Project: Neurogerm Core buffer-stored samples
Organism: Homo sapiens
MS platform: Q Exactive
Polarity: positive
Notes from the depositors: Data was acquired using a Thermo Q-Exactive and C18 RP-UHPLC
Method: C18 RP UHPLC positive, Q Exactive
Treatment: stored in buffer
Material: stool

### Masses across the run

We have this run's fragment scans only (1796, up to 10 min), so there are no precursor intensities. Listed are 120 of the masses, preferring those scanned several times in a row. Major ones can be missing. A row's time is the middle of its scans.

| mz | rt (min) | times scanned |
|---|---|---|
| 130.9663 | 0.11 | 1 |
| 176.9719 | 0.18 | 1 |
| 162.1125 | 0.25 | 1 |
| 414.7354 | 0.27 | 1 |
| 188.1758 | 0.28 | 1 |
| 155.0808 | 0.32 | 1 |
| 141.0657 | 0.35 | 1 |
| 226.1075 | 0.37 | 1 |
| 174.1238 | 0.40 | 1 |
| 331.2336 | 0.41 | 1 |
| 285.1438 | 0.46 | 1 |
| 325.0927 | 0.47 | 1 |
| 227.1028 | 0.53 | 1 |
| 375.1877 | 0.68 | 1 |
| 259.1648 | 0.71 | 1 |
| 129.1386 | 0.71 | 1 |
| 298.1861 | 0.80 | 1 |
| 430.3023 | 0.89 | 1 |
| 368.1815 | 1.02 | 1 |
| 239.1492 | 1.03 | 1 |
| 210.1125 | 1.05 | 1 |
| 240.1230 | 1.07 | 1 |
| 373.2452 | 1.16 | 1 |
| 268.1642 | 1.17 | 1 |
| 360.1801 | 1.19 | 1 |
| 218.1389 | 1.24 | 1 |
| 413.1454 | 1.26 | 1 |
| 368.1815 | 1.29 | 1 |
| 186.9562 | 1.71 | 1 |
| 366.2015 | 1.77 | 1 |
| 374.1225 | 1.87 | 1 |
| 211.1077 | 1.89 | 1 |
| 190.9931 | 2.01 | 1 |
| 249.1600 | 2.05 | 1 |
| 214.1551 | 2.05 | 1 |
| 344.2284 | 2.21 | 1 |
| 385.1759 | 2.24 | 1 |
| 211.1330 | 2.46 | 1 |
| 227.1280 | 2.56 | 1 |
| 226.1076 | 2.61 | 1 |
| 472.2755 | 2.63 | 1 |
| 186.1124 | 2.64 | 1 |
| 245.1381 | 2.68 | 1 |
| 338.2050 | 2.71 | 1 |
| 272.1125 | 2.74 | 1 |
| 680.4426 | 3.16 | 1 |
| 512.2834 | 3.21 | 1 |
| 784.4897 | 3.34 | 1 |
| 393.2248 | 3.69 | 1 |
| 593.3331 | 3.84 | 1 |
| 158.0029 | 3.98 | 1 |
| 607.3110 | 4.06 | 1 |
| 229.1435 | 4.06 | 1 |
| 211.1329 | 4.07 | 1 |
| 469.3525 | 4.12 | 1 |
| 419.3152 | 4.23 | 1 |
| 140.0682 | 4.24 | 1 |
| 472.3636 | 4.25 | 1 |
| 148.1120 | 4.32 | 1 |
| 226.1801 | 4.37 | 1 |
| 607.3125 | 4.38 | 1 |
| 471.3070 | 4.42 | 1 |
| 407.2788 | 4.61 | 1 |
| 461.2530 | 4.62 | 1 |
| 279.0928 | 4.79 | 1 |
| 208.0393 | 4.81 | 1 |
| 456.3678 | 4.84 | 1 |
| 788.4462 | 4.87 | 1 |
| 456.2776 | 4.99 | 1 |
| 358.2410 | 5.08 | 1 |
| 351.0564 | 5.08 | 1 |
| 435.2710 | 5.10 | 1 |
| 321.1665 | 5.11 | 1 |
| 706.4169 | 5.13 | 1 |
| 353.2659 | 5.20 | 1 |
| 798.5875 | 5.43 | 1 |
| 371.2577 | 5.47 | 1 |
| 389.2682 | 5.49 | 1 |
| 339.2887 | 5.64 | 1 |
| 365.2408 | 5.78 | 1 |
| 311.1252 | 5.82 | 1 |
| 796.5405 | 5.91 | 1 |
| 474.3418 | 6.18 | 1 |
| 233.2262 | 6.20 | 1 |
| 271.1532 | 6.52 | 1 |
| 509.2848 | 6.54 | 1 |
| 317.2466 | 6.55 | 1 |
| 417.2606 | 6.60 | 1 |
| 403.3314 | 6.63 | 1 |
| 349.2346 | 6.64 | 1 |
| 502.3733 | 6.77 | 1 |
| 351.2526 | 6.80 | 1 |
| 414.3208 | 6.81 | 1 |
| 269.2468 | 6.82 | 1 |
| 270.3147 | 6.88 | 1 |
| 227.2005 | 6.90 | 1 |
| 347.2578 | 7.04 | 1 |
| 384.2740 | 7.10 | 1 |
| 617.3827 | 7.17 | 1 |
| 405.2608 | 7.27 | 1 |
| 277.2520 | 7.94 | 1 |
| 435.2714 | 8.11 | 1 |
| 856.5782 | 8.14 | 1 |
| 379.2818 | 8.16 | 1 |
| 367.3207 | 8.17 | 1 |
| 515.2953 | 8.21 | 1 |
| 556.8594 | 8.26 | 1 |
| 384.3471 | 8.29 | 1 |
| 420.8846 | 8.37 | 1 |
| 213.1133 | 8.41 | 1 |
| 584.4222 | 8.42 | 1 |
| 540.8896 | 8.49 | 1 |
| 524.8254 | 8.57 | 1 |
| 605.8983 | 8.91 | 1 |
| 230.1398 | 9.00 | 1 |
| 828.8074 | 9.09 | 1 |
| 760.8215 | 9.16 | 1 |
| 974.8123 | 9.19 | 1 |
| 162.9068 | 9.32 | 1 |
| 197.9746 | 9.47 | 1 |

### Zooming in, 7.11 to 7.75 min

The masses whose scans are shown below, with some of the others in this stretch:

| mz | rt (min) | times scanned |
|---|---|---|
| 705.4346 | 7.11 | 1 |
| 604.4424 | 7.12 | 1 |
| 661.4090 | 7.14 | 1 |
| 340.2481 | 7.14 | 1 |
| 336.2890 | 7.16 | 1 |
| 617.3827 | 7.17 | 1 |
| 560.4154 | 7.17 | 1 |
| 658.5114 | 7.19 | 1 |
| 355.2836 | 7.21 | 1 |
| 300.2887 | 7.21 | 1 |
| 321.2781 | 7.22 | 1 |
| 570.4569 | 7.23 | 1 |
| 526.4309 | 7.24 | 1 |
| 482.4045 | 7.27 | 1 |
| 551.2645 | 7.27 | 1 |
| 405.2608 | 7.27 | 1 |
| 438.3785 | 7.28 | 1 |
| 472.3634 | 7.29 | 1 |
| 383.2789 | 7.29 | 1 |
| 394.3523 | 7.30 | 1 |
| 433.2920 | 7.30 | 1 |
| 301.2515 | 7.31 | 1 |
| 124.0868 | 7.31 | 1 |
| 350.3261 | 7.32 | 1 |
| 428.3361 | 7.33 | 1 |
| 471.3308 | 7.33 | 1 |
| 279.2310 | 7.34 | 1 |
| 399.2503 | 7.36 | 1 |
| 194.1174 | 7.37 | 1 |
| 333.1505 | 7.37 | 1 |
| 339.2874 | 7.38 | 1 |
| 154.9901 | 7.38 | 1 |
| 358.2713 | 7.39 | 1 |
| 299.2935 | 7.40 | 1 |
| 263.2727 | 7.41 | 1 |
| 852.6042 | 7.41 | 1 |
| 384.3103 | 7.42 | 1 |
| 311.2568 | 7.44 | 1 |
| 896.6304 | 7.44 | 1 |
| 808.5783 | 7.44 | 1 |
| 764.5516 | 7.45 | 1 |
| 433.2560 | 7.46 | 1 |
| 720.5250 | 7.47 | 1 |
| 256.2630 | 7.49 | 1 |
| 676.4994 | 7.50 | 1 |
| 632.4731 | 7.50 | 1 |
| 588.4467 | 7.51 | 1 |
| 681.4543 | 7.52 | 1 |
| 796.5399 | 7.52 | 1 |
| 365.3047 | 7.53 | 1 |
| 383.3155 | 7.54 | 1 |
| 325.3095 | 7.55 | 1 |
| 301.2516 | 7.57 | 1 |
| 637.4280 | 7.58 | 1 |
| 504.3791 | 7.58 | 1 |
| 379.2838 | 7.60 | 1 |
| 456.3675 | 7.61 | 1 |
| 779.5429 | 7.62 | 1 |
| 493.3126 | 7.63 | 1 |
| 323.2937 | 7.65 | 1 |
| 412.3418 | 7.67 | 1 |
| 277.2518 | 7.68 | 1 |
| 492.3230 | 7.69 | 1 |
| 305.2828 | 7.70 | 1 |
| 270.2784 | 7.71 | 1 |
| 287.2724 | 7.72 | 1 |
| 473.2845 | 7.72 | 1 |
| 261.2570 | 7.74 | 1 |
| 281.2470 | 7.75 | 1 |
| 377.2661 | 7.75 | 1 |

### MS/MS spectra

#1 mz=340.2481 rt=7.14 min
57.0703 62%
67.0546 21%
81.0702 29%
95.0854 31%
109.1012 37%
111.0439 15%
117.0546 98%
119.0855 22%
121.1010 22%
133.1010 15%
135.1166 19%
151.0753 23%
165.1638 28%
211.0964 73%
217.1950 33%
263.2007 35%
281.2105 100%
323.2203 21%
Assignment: Ion C19H34NO4+, likely [M+NH4]+ of C19H30O4; structure open. Confidence 0.93.
Peak assignments: 57.0703 C4H9+; 67.0546 C5H7+; 81.0702 C6H9+; 95.0854 C7H11+; 109.1012 C8H13+; 111.0439 C6H7O2+; 117.0546 C5H9O3+; 119.0855 C9H11+; 121.1010 C9H13+; 133.1010 C10H13+; 135.1166 C10H15+; 151.0753 C9H11O2+ loss of C10H23NO2; 165.1638 C12H21+ loss of C7H13NO4; 211.0964 C11H15O4+ loss of C8H19N; 217.1950 C16H25+ loss of C3H9NO4; 263.2007 C17H27O2+ loss of C2H7NO2; 281.2105 C17H29O3+ loss of C2H5NO; 323.2203 C19H31O4+ loss of NH3

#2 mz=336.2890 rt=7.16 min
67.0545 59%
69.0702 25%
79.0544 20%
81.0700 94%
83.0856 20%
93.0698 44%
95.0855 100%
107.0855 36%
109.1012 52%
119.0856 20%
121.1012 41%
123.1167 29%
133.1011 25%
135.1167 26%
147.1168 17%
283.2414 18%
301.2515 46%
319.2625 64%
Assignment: Composition C21H38NO2+; not identified further. Confidence 1.00.
Peak assignments: 67.0545 C5H7+; 69.0702 C5H9+; 79.0544 C6H7+; 81.0700 C6H9+; 83.0856 C6H11+; 93.0698 C7H9+; 95.0855 C7H11+; 107.0855 C8H11+; 109.1012 C8H13+; 119.0856 C9H11+; 121.1012 C9H13+; 123.1167 C9H15+; 133.1011 C10H13+; 135.1167 C10H15+; 147.1168 C11H15+ loss of C10H23NO2; 283.2414 C21H31+ loss of 2 H2O + NH3; 301.2515 C21H33O+ loss of H2O + NH3; 319.2625 C21H35O2+ loss of NH3

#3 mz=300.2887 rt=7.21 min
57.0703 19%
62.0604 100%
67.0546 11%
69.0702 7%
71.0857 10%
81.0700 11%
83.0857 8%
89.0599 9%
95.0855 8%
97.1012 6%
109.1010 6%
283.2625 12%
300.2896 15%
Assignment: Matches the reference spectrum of Palmitoylethanolamide. Formula C18H37NO2, ion [M+H]+, structure CCCCCCCCCCCCCCCC(=O)NCCO. Chain, branch and double-bond positions are not determined.
Peak assignments: 57.0703 C4H9+; 62.0604 C2H8NO+; 69.0702 C5H9+; 71.0857 C5H11+; 81.0700 C6H9+; 83.0857 C6H11+; 95.0855 C7H11+; 97.1012 C7H13+; 109.1010 C8H13+; 283.2625 C18H35O2+ loss of NH3; 300.2896 C18H38NO2+ precursor

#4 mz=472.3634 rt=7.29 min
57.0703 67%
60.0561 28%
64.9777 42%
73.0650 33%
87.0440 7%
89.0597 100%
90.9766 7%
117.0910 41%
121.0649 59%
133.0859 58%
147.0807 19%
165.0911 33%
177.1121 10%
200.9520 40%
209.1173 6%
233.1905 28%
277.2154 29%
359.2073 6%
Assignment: Tentatively CCOCCOCCOCCOCCOCCOc1ccc(C(C)(C)CC(C)(C)C)cc1 or a related isomer (C26H46O6, [M+NH4]+). Confidence 0.52.
Structure candidates for C26H46O6 [M+NH4]+, most likely first: CCOCCOCCOCCOCCOCCOc1ccc(C(C)(C)CC(C)(C)C)cc1: 40%; CCCCCCCCc1ccc(OCCOCCOCCOCCOCCOCC)cc1: 11%; other: 49%
Peak assignments: 57.0703 C4H9+; 73.0650 C4H9O+; 87.0440 C4H7O2+; 117.0910 C6H13O2+; 121.0649 C8H9O+; 147.0807 C10H11O+; 165.0911 C10H13O2+; 209.1173 C12H17O3+; 233.1905 C16H25O+

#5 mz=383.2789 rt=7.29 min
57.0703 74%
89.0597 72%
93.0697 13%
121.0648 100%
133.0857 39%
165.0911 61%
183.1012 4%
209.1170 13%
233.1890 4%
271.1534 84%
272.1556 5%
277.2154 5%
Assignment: Likely Triton X-45(n=4), CC(C)(C)CC(C)(C)c1ccc(OCCOCCOCCOCCO)cc1 (C22H38O5, [M+H]+). Confidence 0.77. Likely class: Benzene and substituted derivatives.
Structure candidates for C22H38O5 [M+H]+, most likely first: Triton X-45(n=4), CC(C)(C)CC(C)(C)c1ccc(OCCOCCOCCOCCO)cc1: 77%; other: 23%
Peak assignments: 57.0703 C4H9+ (*C(C)(C)C); 93.0697 C7H9+; 121.0648 C8H9O+; 165.0911 C10H13O2+; 183.1012 C10H15O3+; 209.1170 C12H17O3+ loss of C10H22O2; 233.1890 C16H25O+ (*CCOc1ccc(C(C)(C)CC(C)(C)C)cc1); 271.1534 C14H23O5+ (*c1ccc(OCCOCCOCCOCCO)cc1); 277.2154 C18H29O2+ (*CCOCCOc1ccc(C(C)(C)CC(C)(C)C)cc1)

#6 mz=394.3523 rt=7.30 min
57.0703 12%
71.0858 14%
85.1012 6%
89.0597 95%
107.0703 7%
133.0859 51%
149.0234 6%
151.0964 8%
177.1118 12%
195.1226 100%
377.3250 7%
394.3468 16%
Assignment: Ion C21H48NO5+, likely [M+NH4]+ of C21H44O5; structure open. Confidence 0.97. Likely class: Organooxygen compounds.
Peak assignments: 57.0703 C4H9+; 71.0858 C5H11+; 85.1012 C6H13+; 107.0703 C4H11O3+; 151.0964 C6H15O4+; 195.1226 C8H19O5+ loss of C13H29N; 377.3250 C21H45O5+ loss of NH3

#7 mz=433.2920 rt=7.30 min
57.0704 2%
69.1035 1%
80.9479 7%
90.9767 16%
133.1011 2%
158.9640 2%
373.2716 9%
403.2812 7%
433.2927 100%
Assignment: Composition C24H42NaO5+; not identified further. Another ion of the same compound would help confirm this.

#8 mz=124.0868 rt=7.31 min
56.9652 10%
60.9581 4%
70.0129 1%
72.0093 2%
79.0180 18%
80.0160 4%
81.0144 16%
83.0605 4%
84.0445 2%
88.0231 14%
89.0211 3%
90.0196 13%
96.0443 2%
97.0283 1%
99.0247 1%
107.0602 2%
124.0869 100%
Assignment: Best ion formula, uncertain: C6H10N3+.

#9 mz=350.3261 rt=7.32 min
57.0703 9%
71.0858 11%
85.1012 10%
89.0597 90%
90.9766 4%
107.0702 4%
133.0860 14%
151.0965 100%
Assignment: Tentatively 2-[2-(2-tridecoxyethoxy)ethoxy]ethanol, CCCCCCCCCCCCCOCCOCCOCCO or a related isomer (C19H40O4, [M+NH4]+). Confidence 0.57. Likely class: Organooxygen compounds.
Peak assignments: 57.0703 C4H9+; 71.0858 C5H11+; 85.1012 C6H13+; 107.0702 C4H11O3+; 151.0965 C6H15O4+ loss of C13H29N

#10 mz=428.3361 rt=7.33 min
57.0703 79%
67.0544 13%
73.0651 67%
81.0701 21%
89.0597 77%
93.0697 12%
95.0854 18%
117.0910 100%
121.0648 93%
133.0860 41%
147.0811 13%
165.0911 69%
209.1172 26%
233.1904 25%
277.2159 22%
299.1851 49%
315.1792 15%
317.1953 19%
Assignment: Likely CCOCCOCCOCCOCCOc1ccc(C(C)(C)CC(C)(C)C)cc1 (C24H42O5, [M+NH4]+). Confidence 0.74. Likely class: Benzene and substituted derivatives.
Structure candidates for C24H42O5 [M+NH4]+, most likely first: CCOCCOCCOCCOCCOc1ccc(C(C)(C)CC(C)(C)C)cc1: 74%; other: 26%
Peak assignments: 57.0703 C4H9+ (*C(C)(C)C); 67.0544 C5H7+; 73.0651 C4H9O+ (*CCOCC); 81.0701 C6H9+; 93.0697 C7H9+; 95.0854 C7H11+; 117.0910 C6H13O2+ (*CCOCCOCC); 121.0648 C8H9O+; 147.0811 C10H11O+; 165.0911 C10H13O2+; 209.1172 C12H17O3+; 233.1904 C16H25O+ (*CCOc1ccc(C(C)(C)CC(C)(C)C)cc1); 299.1851 C16H27O5+ (*c1ccc(OCCOCCOCCOCCOCC)cc1)

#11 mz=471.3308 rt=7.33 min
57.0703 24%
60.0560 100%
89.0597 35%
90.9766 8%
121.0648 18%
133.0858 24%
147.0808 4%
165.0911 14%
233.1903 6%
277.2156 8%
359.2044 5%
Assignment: Best ion formula, uncertain: C26H47O7+. Another ion of the same compound would help confirm this. Confidence 0.77.
Peak assignments: 57.0703 C4H9+; 121.0648 C8H9O+; 147.0808 C10H11O+; 165.0911 C10H13O2+; 233.1903 C16H25O+; 277.2156 C18H29O2+ loss of C8H18O5

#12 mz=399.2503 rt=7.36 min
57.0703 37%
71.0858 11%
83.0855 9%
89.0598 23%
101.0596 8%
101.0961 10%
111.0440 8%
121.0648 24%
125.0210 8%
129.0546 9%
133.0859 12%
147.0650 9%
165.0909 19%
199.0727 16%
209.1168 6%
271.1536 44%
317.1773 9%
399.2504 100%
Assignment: Best ion formula, uncertain: C18H40O7P+. Confidence 0.88.
Peak assignments: 57.0703 C4H9+; 71.0858 C5H11+; 83.0855 C6H11+; 89.0598 C4H9O2+; 101.0596 C5H9O2+; 101.0961 C6H13O+; 111.0440 C6H7O2+; 121.0648 C8H9O+; 129.0546 C6H9O3+; 133.0859 C6H13O3+; 147.0650 C6H11O4+; 165.0909 C10H13O2+; 199.0727 C6H16O5P+; 209.1168 C12H17O3+; 399.2504 C18H40O7P+ precursor

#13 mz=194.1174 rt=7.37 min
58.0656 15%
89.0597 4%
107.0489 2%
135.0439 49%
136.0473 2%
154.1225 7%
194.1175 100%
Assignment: [M]+ of C11H16NO2; best candidate, uncertain: (4-carboxyphenyl)methyl-trimethylazanium, C[N+](C)(C)Cc1ccc(C(=O)O)cc1. Confidence 0.57.
Structure candidates for C11H16NO2 [M]+, most likely first: (4-carboxyphenyl)methyl-trimethylazanium, C[N+](C)(C)Cc1ccc(C(=O)O)cc1: 57%; (3-carboxyphenyl)methyl-trimethylazanium, C[N+](C)(C)Cc1cccc(C(=O)O)c1: 6%; other: 37%
Peak assignments: 58.0656 C3H8N+ loss of C8H8O2; 107.0489 C7H7O+ loss of C4H9NO; 135.0439 C8H7O2+ loss of C3H9N; 194.1175 C11H16NO2+ precursor

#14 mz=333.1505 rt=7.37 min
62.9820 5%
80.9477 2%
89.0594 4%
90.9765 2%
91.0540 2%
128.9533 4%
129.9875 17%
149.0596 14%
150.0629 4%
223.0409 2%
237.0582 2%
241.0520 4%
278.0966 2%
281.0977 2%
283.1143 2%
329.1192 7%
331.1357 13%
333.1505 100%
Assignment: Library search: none. Formula: undetermined. By mass alone: 91.0540 C7H7+, 89.0594 C4H9O2+.

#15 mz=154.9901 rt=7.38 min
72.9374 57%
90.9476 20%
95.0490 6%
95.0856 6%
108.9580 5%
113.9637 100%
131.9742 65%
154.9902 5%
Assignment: Reads as inorganic or metal-containing ion. Confidence 0.80.

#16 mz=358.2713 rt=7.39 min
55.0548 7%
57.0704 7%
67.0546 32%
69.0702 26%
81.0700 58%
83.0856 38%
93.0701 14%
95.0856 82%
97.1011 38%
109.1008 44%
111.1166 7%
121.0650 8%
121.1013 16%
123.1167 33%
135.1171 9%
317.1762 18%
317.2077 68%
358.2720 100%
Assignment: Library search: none. Formula: undetermined. By mass alone: 135.1171 C10H15+, 123.1167 C9H15+, 121.1013 C9H13+, 121.0650 C8H9O+, 111.1166 C8H15+, 109.1008 C8H13+, 97.1011 C7H13+, 95.0856 C7H11+, 93.0701 C7H9+, 83.0856 C6H11+, 81.0700 C6H9+, 69.0702 C5H9+, 67.0546 C5H7+, 57.0704 C4H9+, 55.0548 C4H7+.

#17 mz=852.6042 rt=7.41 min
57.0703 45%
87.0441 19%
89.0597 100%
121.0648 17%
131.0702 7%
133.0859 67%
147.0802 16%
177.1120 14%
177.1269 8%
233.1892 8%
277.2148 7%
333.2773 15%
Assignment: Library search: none. Formula: undetermined. By mass alone: 89.0597 C4H9O2+, 87.0441 C4H7O2+, 57.0703 C4H9+.

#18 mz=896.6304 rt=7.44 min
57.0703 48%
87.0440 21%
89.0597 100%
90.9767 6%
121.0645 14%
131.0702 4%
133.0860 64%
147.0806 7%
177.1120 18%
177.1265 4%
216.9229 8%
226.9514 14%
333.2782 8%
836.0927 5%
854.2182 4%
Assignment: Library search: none. Formula: undetermined. By mass alone: 133.0860 C6H13O3+, 89.0597 C4H9O2+, 87.0440 C4H7O2+, 57.0703 C4H9+.

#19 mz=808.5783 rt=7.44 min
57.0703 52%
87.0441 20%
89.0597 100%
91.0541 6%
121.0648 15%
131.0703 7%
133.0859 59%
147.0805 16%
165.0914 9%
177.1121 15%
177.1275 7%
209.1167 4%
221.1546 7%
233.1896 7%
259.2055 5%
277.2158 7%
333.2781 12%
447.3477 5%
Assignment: Ion C42H82NO13+, likely [M+NH4]+ of C42H78O13; structure open. Confidence 0.76.
Peak assignments: 57.0703 C4H9+; 87.0441 C4H7O2+; 89.0597 C4H9O2+; 91.0541 C7H7+; 121.0648 C8H9O+; 131.0703 C6H11O3+; 133.0859 C6H13O3+; 147.0805 C10H11O+; 165.0914 C10H13O2+; 177.1121 C8H17O4+; 177.1275 C12H17O+; 209.1167 C12H17O3+; 221.1546 C14H21O2+; 233.1896 C16H25O+; 259.2055 C18H27O+; 277.2158 C18H29O2+; 333.2781 C22H37O2+

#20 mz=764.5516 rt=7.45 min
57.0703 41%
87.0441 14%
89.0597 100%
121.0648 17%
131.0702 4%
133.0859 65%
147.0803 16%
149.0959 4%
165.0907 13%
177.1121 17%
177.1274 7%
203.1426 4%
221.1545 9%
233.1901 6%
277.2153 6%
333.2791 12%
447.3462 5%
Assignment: Ion C40H78NO12+, likely [M+NH4]+ of C40H74O12; structure open. Confidence 0.81.
Peak assignments: 57.0703 C4H9+; 87.0441 C4H7O2+; 89.0597 C4H9O2+; 121.0648 C8H9O+; 131.0702 C6H11O3+; 133.0859 C6H13O3+; 147.0803 C10H11O+; 149.0959 C10H13O+; 165.0907 C10H13O2+; 177.1121 C8H17O4+; 177.1274 C12H17O+; 203.1426 C14H19O+; 221.1545 C14H21O2+; 233.1901 C16H25O+; 277.2153 C18H29O2+; 333.2791 C22H37O2+

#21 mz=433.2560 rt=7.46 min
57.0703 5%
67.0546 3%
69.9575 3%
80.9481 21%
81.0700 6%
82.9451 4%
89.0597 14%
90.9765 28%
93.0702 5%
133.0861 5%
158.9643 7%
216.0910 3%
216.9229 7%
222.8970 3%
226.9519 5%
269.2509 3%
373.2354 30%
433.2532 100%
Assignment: Best ion formula, uncertain: C23H38NaO6+.

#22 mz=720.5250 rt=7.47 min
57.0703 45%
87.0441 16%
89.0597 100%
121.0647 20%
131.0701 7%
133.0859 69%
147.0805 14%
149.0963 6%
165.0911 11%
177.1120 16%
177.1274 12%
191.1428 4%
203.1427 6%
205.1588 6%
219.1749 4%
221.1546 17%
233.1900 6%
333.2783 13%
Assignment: Best ion formula, uncertain: C38H74NO11+. Confidence 0.55.
Structure candidates for C38H70O11 [M+NH4]+, most likely first: CCCCCCCCCCCCc1ccc(OCCOCCOCCOCCOCCOCCOCCOCCOCCOCCO)cc1 (in silico): 22%; other: 78%
Peak assignments: 57.0703 C4H9+; 87.0441 C4H7O2+; 121.0647 C8H9O+; 131.0701 C6H11O3+; 147.0805 C10H11O+; 149.0963 C10H13O+; 165.0911 C10H13O2+; 177.1274 C12H17O+; 191.1428 C13H19O+; 203.1427 C14H19O+; 205.1588 C14H21O+; 219.1749 C15H23O+; 221.1546 C14H21O2+; 233.1900 C16H25O+; 333.2783 C22H37O2+

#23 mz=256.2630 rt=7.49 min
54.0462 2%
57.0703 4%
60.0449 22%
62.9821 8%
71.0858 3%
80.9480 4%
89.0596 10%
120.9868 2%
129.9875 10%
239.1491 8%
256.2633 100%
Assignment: Composition C16H34NO+; not identified further. A better scan would help confirm this.

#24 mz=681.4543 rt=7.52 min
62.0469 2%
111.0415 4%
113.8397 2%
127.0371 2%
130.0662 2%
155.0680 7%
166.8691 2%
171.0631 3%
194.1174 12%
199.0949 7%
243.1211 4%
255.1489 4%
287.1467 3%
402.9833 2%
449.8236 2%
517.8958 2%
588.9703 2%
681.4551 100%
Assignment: Composition C36H66NaO10+; not identified further. Another ion of the same compound would help confirm this.

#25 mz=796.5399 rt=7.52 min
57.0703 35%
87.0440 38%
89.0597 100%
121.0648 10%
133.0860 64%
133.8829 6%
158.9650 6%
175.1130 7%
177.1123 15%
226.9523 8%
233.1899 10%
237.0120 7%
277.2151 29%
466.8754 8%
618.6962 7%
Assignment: Ion C40H78NO14+, likely [M+NH4]+ of C40H74O14; structure open. Confidence 0.87.
Structure candidates for C40H74O14 [M+NH4]+, most likely first: Triton X-100.13, CC(C)(C)CC(C)(C)c1ccc(OCCOCCOCCOCCOCCOCCOCCOCCOCCOCCOCCOCCOCCO)cc1: 49%; CCCCCCCCc1ccc(OCCOCCOCCOCCOCCOCCOCCOCCOCCOCCOCCOCCOCCO)cc1: 20%; other: 31%
Peak assignments: 57.0703 C4H9+; 87.0440 C4H7O2+; 89.0597 C4H9O2+; 121.0648 C8H9O+; 133.0860 C6H13O3+; 177.1123 C8H17O4+; 233.1899 C16H25O+; 277.2151 C18H29O2+

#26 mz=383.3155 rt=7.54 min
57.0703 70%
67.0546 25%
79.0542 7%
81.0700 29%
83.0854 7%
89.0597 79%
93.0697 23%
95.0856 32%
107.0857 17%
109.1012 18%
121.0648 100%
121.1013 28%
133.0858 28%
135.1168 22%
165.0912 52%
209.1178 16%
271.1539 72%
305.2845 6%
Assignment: Composition C23H43O4+; not identified further. A better scan would help confirm this. Confidence 0.95.
Structure candidates for C23H42O4 [M+H]+, most likely first: [(E,2S)-2-hydroxy-4-oxohenicos-12-enyl] acetate, CCCCCCCCC=CCCCCCCCC(=O)CC(O)COC(C)=O: 9%; other: 91%
Peak assignments: 57.0703 C4H9+; 67.0546 C5H7+; 79.0542 C6H7+; 81.0700 C6H9+; 83.0854 C6H11+; 93.0697 C7H9+; 95.0856 C7H11+; 107.0857 C8H11+; 109.1012 C8H13+; 121.0648 C8H9O+; 121.1013 C9H13+; 135.1168 C10H15+; 165.0912 C10H13O2+; 209.1178 C12H17O3+; 305.2845 C21H37O+ loss of C2H6O3

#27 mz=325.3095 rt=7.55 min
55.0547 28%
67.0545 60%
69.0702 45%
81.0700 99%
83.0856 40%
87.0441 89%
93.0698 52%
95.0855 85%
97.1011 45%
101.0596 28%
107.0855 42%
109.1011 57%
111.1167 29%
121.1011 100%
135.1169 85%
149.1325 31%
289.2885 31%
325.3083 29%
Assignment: Tentatively the lipid FA 21:1 (C21H40O2, [M+H]+). Confidence 0.68.
Peak assignments: 55.0547 C4H7+; 67.0545 C5H7+; 69.0702 C5H9+; 81.0700 C6H9+; 83.0856 C6H11+; 87.0441 C4H7O2+; 93.0698 C7H9+; 95.0855 C7H11+; 97.1011 C7H13+; 101.0596 C5H9O2+; 107.0855 C8H11+; 109.1011 C8H13+; 111.1167 C8H15+; 121.1011 C9H13+; 135.1169 C10H15+; 149.1325 C11H17+; 289.2885 C21H37+ loss of 2 H2O; 325.3083 C21H41O2+ precursor

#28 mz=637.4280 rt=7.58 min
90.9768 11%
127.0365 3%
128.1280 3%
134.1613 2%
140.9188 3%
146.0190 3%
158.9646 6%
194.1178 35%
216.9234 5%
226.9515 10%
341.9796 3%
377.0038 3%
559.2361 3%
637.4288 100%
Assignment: Composition C34H62NaO9+; not identified further. Another ion of the same compound would help confirm this.

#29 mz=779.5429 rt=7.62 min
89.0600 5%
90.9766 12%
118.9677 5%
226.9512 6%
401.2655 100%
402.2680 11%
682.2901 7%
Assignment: Best ion formula, uncertain: C46H76NaO8+. Confidence 0.70.
Peak assignments: 401.2655 C23H38NaO4+

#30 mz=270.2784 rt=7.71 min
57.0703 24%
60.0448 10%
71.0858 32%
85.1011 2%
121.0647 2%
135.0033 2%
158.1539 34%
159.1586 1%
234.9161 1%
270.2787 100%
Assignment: Ion C17H36NO+, likely [M+H]+ of C17H35NO; structure open. Confidence 0.96.
Structure candidates for C17H35NO [M+H]+, most likely first: N,N-bis(2-ethylhexyl)formamide, CCCCC(CC)CN(C=O)CC(CC)CCCC: 28%; N,N-dioctylformamide, CCCCCCCCN(C=O)CCCCCCCC: 6%; N-octylnonanamide, CCCCCCCCNC(=O)CCCCCCCC: 4%; other: 62%
Peak assignments: 57.0703 C4H9+; 60.0448 C2H6NO+; 71.0858 C5H11+ loss of C12H25NO; 85.1011 C6H13+ loss of C11H23NO; 158.1539 C9H20NO+ loss of C8H16; 270.2787 C17H36NO+ precursor

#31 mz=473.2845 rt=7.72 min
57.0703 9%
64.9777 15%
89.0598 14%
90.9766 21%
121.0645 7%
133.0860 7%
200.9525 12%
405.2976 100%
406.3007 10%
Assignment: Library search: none. Tentative formulas, best first: C23H41N2O8+ 0.16. By mass alone: 89.0598 C4H9O2+, 57.0703 C4H9+.

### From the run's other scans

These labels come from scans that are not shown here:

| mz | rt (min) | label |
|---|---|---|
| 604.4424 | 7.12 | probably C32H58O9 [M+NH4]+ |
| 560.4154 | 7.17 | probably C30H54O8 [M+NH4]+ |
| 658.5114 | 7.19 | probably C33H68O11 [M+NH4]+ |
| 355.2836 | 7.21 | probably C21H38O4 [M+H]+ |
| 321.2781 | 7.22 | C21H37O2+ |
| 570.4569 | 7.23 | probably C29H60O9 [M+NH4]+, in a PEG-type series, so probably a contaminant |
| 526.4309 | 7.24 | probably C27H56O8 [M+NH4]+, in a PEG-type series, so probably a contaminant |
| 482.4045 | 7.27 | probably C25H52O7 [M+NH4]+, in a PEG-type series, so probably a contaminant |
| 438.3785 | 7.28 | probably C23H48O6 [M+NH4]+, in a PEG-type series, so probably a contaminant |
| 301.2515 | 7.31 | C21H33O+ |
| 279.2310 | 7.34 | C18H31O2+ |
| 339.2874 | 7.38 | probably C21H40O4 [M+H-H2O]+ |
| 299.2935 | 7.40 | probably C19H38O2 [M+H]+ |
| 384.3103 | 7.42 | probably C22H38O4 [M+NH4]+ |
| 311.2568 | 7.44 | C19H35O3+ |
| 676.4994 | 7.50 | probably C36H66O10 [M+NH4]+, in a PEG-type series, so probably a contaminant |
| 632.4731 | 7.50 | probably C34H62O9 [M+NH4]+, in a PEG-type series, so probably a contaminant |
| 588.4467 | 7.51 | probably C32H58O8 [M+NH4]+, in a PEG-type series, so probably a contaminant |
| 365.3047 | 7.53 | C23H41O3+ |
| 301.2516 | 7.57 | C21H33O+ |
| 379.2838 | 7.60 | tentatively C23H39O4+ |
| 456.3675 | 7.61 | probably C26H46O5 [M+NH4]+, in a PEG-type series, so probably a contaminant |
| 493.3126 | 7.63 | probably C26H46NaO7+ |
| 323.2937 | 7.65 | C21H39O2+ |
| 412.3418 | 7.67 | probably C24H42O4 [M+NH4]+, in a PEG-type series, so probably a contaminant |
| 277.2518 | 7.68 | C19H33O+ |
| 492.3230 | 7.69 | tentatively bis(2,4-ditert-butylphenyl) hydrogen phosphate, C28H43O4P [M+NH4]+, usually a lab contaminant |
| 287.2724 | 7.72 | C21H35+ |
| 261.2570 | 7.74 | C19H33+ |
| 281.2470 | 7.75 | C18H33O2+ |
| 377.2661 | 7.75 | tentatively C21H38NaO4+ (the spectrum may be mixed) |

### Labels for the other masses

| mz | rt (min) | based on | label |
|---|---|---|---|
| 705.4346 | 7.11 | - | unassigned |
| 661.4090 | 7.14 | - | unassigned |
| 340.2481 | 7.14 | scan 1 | probably C19H30O4 [M+NH4]+ |
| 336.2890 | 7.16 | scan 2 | C21H38NO2+ |
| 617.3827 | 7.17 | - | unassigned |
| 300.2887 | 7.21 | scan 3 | putatively Palmitoylethanolamide or an isomer, C18H37NO2 [M+H]+ |
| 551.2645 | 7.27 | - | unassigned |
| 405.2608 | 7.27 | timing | probably [M+Na]+ of the molecule that gives 383.2789 (likely Triton X-45(n=4)), usually a lab contaminant |
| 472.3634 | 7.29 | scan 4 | tentatively CCOCCOCCOCCOCCOCCOc1ccc(C(C)(C)CC(C)(C)C)cc1 or an isomer, C26H46O6 [M+NH4]+, usually a lab contaminant |
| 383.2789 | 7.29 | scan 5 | likely Triton X-45(n=4), C22H38O5 [M+H]+, usually a lab contaminant |
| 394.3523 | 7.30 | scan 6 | probably C21H44O5 [M+NH4]+, in a PEG-type series, so probably a contaminant |
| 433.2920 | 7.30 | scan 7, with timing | probably [M+Na]+ of the molecule that gives 428.3361 (likely CCOCCOCCOCCOCCOc1ccc(C(C)(C)CC(C)(C)C)cc1), usually a lab contaminant |
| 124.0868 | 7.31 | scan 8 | tentatively C6H10N3+ |
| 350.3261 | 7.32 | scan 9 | tentatively 2-[2-(2-tridecoxyethoxy)ethoxy]ethanol or an isomer, C19H40O4 [M+NH4]+, usually a lab contaminant |
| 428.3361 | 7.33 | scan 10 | likely CCOCCOCCOCCOCCOc1ccc(C(C)(C)CC(C)(C)C)cc1, C24H42O5 [M+NH4]+, usually a lab contaminant |
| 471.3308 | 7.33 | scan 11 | tentatively C26H47O7+ |
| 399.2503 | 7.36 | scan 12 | tentatively C18H40O7P+ |
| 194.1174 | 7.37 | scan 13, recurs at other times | tentatively (4-carboxyphenyl)methyl-trimethylazanium, C11H16NO2 [M]+, usually a lab contaminant (perhaps background, or a peak's tail) |
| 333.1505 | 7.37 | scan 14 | unassigned |
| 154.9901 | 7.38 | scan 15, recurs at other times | probably an inorganic or metal-containing ion (perhaps background, or a peak's tail) |
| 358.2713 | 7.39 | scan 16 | unassigned |
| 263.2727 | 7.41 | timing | probably [M+H-2H2O]+ of the molecule that gives 299.2935 (C19H38O2) |
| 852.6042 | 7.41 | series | likely a PEG-type polymer or detergent, one of a series with steps of C2H4O |
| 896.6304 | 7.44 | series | likely a PEG-type polymer or detergent, one of a series with steps of C2H4O |
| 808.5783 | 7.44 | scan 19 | probably C42H78O13 [M+NH4]+, in a PEG-type series, so probably a contaminant |
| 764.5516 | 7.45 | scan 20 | probably C40H74O12 [M+NH4]+, in a PEG-type series, so probably a contaminant |
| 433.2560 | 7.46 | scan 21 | tentatively C23H38NaO6+ |
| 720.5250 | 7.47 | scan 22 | tentatively C38H74NO11+, in a PEG-type series, so probably a contaminant |
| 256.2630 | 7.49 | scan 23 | probably C16H34NO+ |
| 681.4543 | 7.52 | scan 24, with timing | probably [M+Na]+ of the molecule that gives 676.4994 (C36H66O10), in a PEG-type series, so probably a contaminant |
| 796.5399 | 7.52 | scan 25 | probably C40H74O14 [M+NH4]+ |
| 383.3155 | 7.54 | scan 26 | probably C23H43O4+ |
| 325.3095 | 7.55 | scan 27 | tentatively FA 21:1, C21H40O2 [M+H]+ |
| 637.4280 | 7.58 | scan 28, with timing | probably [M+Na]+ of the molecule that gives 632.4731 (C34H62O9), in a PEG-type series, so probably a contaminant |
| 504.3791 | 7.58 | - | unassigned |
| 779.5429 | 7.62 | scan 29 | tentatively C46H76NaO8+ |
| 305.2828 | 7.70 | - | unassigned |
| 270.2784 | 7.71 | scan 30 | probably C17H35NO [M+H]+ |
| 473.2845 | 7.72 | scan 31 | unassigned |

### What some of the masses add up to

- At 7.29 min, 2 masses probably come from one molecule, likely Triton X-45(n=4) (C22H38O5), usually a lab contaminant: 383.2789 [M+H]+ and 405.2608 [M+Na]+.
- At 7.33 min, 2 masses probably come from one molecule, likely CCOCCOCCOCCOCCOc1ccc(C(C)(C)CC(C)(C)C)cc1 (C24H42O5), usually a lab contaminant: 428.3361 [M+NH4]+ and 433.2920 [M+Na]+.
- At 7.40 min, 2 masses probably come from one molecule, C19H38O2: 299.2935 [M+H]+ and 263.2727 [M+H-2H2O]+.
- At 7.50 min, 2 masses probably come from one molecule, C36H66O10, in a PEG-type series, so probably a contaminant: 676.4994 [M+NH4]+ and 681.4543 [M+Na]+.
- At 7.50 min, 2 masses probably come from one molecule, C34H62O9, in a PEG-type series, so probably a contaminant: 632.4731 [M+NH4]+ and 637.4280 [M+Na]+.